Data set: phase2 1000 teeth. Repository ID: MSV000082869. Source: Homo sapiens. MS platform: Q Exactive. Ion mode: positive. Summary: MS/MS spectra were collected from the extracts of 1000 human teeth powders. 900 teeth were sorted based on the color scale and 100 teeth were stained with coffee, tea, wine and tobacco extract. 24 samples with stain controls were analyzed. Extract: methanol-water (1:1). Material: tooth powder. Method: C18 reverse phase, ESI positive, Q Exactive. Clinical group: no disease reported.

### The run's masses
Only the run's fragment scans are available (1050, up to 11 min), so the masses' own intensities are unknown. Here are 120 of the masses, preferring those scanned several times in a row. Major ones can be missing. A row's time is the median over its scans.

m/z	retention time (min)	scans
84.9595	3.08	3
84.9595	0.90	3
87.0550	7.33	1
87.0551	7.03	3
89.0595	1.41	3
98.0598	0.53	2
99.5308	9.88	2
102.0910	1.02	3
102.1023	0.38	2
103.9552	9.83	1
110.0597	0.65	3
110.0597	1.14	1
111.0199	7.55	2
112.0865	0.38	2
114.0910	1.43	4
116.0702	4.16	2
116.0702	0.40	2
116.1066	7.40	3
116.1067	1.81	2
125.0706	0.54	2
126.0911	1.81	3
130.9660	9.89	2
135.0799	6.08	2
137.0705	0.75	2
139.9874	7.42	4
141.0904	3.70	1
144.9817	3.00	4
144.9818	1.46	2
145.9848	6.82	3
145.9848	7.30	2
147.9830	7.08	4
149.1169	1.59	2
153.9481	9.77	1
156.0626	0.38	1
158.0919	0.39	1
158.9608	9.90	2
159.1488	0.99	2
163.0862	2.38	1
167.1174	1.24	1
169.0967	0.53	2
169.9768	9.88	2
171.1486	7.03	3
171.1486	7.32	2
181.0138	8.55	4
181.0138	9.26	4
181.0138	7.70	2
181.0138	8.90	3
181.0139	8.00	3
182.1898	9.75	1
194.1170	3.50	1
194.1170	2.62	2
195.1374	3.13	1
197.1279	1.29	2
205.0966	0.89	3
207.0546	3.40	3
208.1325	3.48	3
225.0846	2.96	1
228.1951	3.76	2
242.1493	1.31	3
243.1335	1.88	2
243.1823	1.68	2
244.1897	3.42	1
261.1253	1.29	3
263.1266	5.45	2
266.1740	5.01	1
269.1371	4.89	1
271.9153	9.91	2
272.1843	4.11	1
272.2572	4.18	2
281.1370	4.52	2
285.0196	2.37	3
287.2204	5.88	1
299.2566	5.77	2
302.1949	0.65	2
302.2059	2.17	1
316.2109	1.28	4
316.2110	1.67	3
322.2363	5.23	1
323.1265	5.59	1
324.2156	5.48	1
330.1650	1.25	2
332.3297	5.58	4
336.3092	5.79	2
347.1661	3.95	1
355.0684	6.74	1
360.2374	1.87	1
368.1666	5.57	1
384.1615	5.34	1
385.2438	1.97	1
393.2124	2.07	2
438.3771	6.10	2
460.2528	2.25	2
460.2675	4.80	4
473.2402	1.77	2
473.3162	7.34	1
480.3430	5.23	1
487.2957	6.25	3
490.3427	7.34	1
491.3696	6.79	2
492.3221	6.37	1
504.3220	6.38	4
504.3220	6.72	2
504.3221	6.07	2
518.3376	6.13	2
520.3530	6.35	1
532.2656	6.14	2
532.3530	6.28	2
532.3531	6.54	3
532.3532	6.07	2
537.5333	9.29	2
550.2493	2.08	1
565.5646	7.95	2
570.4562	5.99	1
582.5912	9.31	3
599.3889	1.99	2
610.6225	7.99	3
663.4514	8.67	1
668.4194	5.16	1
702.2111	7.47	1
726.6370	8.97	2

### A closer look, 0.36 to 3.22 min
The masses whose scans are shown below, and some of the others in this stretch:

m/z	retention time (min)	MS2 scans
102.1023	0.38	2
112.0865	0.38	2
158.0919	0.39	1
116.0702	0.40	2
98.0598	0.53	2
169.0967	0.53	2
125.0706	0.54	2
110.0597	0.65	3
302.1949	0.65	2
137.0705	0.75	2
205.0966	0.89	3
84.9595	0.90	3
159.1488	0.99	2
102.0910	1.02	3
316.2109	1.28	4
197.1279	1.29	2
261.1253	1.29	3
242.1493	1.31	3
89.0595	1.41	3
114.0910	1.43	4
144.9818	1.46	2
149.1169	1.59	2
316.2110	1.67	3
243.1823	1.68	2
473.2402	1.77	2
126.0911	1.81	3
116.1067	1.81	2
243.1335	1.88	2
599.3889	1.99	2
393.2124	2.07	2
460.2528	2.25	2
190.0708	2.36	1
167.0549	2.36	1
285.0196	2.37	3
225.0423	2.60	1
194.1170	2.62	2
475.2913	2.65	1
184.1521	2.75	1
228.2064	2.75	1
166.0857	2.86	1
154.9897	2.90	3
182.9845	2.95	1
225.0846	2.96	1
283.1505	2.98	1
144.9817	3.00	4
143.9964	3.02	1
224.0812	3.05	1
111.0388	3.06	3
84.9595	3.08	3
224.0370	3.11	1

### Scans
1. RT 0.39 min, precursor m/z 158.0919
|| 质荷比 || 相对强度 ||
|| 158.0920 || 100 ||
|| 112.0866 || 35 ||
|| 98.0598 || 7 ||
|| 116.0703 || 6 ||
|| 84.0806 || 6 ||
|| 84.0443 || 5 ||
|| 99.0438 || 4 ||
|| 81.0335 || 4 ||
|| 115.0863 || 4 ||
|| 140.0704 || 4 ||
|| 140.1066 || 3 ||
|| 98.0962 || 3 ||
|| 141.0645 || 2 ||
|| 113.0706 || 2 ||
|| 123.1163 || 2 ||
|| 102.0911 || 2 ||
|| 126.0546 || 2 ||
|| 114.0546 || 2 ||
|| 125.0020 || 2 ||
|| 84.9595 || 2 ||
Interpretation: C6H12N3O2+; most likely C6H11N3O2 as [M+H]+. No structure assigned. A better scan would help confirm this. Confidence 0.72.
Peak formulas, by exact mass: m/z 81.0335 C5H5O+ (CH7N3O lost) | m/z 84.0443 C4H6NO+ (C2H6N2O lost) | m/z 84.0806 C5H10N+ (CH2N2O2 lost) | m/z 98.0598 C5H8NO+ (CH4N2O lost) | m/z 99.0438 C5H7O2+ (CH5N3 lost) | m/z 102.0911 C5H12NO+ (CN2O lost) | m/z 112.0866 C5H10N3+ (CH2O2 lost) | m/z 113.0706 C5H9N2O+ (CH3NO lost) | m/z 114.0546 C5H8NO2+ (CH4N2 lost) | m/z 115.0863 C5H11N2O+ (HNCO lost) | m/z 116.0703 C5H10NO2+ (CH2N2 lost) | m/z 141.0645 C6H9N2O2+ (NH3 lost) | m/z 158.0920 C6H12N3O2+ (precursor)

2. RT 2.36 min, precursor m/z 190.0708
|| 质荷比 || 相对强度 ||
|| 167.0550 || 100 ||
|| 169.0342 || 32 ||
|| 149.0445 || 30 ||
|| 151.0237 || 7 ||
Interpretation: Likely siloxane background ion. Confidence 0.95.

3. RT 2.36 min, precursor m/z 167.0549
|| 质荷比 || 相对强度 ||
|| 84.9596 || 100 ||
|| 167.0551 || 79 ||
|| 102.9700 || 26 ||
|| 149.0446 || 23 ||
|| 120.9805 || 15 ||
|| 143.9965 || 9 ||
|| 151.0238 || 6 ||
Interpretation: Tentative composition C6H7N4O2+. A better scan would help confirm this. Much of the strong signal is not assigned to this ion.

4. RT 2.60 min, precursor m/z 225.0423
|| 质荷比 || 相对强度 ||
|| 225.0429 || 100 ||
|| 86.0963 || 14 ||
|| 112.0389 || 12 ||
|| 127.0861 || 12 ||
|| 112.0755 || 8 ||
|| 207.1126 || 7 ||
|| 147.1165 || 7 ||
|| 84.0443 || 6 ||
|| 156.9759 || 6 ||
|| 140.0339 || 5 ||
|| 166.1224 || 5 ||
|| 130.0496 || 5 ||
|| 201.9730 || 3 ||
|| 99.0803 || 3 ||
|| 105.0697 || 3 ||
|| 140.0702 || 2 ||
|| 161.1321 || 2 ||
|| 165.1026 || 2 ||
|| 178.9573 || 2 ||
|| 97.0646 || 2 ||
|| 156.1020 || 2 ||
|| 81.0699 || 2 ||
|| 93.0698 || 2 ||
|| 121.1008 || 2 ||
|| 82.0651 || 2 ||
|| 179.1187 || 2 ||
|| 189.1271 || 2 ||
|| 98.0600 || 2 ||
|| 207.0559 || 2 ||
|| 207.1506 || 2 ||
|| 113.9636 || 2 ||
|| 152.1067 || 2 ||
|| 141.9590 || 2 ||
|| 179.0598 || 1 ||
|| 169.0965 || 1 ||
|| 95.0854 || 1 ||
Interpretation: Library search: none. No confident formula. Small ions: 112.0389 C5H6NO2+, 105.0697 C8H9+, 99.0803 C6H11O+, 98.0600 C5H8NO+, 97.0646 C6H9O+, 93.0698 C7H9+, 84.0443 C4H6NO+, 82.0651 C5H8N+, 81.0699 C6H9+.

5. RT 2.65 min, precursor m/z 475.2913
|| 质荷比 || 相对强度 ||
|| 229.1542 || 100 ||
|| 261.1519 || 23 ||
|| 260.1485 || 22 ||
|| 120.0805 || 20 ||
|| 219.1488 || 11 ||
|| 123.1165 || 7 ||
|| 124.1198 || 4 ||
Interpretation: Tentative composition C25H39N4O5+. A better scan would help confirm this. Confidence 0.84.
Peak formulas, by exact mass: m/z 120.0805 C8H10N+ | m/z 123.1165 C9H15+ | m/z 219.1488 C13H19N2O+ | m/z 229.1542 C11H21N2O3+ | m/z 260.1485 C12H22NO5+ | m/z 261.1519 C19H19N+•

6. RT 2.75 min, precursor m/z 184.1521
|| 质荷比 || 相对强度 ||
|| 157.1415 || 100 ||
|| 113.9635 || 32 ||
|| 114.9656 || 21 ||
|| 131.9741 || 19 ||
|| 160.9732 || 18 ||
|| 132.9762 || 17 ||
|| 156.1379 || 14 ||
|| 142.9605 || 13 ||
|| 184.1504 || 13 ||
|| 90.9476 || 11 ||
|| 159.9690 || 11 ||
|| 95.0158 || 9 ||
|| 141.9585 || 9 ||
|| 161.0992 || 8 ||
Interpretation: Composition C10H19N2O+; not identified further. The selected precursor is its M+1 isotope peak.

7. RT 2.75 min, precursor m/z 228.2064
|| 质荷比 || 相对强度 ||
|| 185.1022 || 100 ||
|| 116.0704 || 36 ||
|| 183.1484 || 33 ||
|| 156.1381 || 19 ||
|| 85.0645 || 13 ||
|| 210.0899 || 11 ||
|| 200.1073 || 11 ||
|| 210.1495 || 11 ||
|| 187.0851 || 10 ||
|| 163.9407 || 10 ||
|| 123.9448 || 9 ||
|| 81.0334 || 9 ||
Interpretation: Tentative composition C12H26N3O+. A better scan would help confirm this.

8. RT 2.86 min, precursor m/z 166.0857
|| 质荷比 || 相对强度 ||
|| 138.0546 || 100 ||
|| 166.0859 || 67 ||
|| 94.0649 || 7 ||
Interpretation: [M+H]+ of C9H11NO2; best candidate, uncertain: benzocaine, CCOC(=O)c1ccc(N)cc1. Confidence 0.67.
Peak formulas, by exact mass: m/z 94.0649 C6H8N+ (C3H4O2 lost) | m/z 138.0546 C7H8NO2+ (C2H4 lost) | m/z 166.0859 C9H12NO2+ (precursor)
Structure candidates for C9H11NO2 [M+H]+, most likely first: benzocaine, CCOC(=O)c1ccc(N)cc1 (0.67) | Ethyl 3-aminobenzoate, CCOC(=O)c1cccc(N)c1 (0.10) | not listed (0.23)

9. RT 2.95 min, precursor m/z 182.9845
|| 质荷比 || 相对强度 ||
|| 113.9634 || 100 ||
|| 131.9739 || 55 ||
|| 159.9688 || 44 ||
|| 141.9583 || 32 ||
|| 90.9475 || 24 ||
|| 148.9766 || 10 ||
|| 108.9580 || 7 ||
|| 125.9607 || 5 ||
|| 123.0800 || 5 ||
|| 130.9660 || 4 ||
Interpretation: Likely inorganic or metal-containing ion. Confidence 0.80.

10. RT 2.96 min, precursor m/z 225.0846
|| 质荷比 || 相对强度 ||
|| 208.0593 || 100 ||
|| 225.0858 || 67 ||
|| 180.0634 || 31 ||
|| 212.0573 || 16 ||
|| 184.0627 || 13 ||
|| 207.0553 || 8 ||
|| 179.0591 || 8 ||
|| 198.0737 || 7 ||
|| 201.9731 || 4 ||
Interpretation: Composition C13H10N3O+; not identified further. The selected precursor is its M+1 isotope peak.

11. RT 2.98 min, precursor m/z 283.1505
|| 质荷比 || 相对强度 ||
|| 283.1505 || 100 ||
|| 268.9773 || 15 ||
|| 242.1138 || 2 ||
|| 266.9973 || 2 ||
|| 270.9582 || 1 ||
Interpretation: Composition C13H24NaO5+; not identified further. Another ion of the same compound would help confirm this.

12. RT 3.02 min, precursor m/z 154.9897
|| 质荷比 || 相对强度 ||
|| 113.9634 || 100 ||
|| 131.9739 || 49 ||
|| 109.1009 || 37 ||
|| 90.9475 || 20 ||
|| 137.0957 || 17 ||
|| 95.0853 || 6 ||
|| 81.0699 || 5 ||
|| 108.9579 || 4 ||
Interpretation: Likely iron adduct ion: FeC4H7N2O+. Confidence 0.92.

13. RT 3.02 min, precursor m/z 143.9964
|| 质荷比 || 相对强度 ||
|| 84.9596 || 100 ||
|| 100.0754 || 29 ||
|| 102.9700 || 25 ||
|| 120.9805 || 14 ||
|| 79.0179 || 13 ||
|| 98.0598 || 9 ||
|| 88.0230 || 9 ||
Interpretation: Likely calcium adduct ion: CaC3H6NO3+. Confidence 0.58.

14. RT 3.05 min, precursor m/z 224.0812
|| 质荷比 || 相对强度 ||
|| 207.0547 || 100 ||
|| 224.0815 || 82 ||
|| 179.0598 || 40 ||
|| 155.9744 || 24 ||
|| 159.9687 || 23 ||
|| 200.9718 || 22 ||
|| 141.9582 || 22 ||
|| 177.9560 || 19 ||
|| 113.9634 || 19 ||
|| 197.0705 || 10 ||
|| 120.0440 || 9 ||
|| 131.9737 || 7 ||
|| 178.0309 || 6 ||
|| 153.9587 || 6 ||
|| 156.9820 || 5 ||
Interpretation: [M+H]+ of C13H9N3O; best candidate, uncertain: phenazine-1-carboxamide, NC(=O)c1cccc2nc3ccccc3nc12. Confidence 0.66.
Peak formulas, by exact mass: m/z 120.0440 C7H6NO+ | m/z 179.0598 C12H7N2+ (CH3NO lost) | m/z 197.0705 C12H9N2O+ (HCN lost) | m/z 207.0547 C13H7N2O+ (NH3 lost) | m/z 224.0815 C13H10N3O+ (precursor)
Structure candidates for C13H9N3O [M+H]+, most likely first: phenazine-1-carboxamide, NC(=O)c1cccc2nc3ccccc3nc12 (0.66) | not listed (0.34)

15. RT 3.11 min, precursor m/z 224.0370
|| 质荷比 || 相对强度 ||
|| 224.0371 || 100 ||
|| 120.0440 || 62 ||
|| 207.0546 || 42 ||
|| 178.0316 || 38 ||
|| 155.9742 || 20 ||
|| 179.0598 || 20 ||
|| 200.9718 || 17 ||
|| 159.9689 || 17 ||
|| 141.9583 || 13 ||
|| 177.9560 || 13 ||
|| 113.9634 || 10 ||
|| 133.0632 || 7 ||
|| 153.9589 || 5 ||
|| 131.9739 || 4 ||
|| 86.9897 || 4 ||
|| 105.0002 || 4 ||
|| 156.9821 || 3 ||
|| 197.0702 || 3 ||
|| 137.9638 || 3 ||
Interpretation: [M+H]+ of C10H9NO3S, probably Dihydroaeruginoic acid, O=C(O)C1CSC(c2ccccc2O)=N1. Confidence 0.88.
Peak formulas, by exact mass: m/z 86.9897 C3H3OS+ | m/z 105.0002 C3H5O2S+ | m/z 113.9634 C3NO2S+ | m/z 120.0440 C7H6NO+ | m/z 131.9739 C3H2NO3S+ (C7H8 lost) | m/z 141.9583 C4NO3S+ (C6H10 lost) | m/z 178.0316 C9H8NOS+ (CH2O2 lost) | m/z 224.0371 C10H10NO3S+ (precursor)
Structure candidates for C10H9NO3S [M+H]+, most likely first: Dihydroaeruginoic acid, O=C(O)C1CSC(c2ccccc2O)=N1 (0.88) | not listed (0.12)

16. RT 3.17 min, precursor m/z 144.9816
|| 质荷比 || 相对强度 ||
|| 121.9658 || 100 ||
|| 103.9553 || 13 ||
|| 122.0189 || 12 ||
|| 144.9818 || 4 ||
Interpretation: Likely inorganic or metal-containing ion. Confidence 0.80.

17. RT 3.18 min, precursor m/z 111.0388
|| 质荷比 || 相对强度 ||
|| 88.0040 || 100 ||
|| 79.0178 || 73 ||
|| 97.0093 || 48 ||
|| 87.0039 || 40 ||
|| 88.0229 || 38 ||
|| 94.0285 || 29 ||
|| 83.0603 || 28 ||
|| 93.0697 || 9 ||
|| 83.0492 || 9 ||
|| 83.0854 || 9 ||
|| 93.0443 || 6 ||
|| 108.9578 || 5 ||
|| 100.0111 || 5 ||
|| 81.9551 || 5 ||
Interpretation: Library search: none. No confident formula.

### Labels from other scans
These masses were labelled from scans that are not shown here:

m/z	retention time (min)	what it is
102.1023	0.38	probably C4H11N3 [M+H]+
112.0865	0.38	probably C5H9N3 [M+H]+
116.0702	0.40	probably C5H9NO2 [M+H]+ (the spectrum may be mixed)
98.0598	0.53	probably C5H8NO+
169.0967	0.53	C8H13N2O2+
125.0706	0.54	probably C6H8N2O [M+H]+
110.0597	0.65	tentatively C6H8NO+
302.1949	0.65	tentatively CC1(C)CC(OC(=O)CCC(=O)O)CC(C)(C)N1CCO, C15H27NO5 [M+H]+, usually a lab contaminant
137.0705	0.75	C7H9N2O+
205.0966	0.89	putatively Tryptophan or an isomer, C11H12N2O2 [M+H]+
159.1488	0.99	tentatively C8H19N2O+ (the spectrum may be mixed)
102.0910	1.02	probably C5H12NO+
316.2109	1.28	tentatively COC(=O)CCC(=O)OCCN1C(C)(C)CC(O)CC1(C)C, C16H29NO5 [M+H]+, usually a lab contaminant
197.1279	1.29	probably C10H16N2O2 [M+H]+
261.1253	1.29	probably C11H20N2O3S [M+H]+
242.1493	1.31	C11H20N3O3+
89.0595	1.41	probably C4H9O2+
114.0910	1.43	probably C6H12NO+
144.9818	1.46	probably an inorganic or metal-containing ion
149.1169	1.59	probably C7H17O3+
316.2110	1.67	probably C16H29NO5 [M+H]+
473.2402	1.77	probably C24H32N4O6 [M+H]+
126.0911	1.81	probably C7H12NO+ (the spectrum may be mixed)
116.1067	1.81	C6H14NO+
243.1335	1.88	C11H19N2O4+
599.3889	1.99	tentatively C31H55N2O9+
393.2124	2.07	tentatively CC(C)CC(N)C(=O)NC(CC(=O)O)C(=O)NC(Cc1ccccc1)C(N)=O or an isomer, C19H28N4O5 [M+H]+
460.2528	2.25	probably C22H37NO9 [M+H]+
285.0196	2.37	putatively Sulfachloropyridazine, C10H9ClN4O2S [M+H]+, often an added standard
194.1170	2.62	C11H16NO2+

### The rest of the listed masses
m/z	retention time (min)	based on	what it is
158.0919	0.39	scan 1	probably C6H11N3O2 [M+H]+
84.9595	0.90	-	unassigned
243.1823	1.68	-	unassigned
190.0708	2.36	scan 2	probably a siloxane background ion
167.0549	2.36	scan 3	tentatively C6H7N4O2+ (the spectrum may be mixed)
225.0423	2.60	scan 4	unassigned
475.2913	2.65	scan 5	tentatively C25H39N4O5+
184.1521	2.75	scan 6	perhaps an isotope peak of C10H19N2O+
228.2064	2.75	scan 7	tentatively C12H26N3O+
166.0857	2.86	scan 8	tentatively benzocaine, C9H11NO2 [M+H]+
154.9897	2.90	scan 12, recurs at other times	probably an iron adduct ion (perhaps background, or a peak's tail)
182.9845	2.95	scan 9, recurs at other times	probably an inorganic or metal-containing ion (perhaps background, or a peak's tail)
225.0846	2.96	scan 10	perhaps an isotope peak of C13H10N3O+
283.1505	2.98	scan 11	probably C13H24NaO5+
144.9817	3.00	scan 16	probably an inorganic or metal-containing ion
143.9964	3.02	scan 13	probably a calcium adduct ion
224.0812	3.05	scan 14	tentatively phenazine-1-carboxamide, C13H9N3O [M+H]+
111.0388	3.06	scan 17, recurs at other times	unassigned (perhaps background, or a peak's tail)
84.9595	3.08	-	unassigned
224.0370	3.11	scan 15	likely Dihydroaeruginoic acid, C10H9NO3S [M+H]+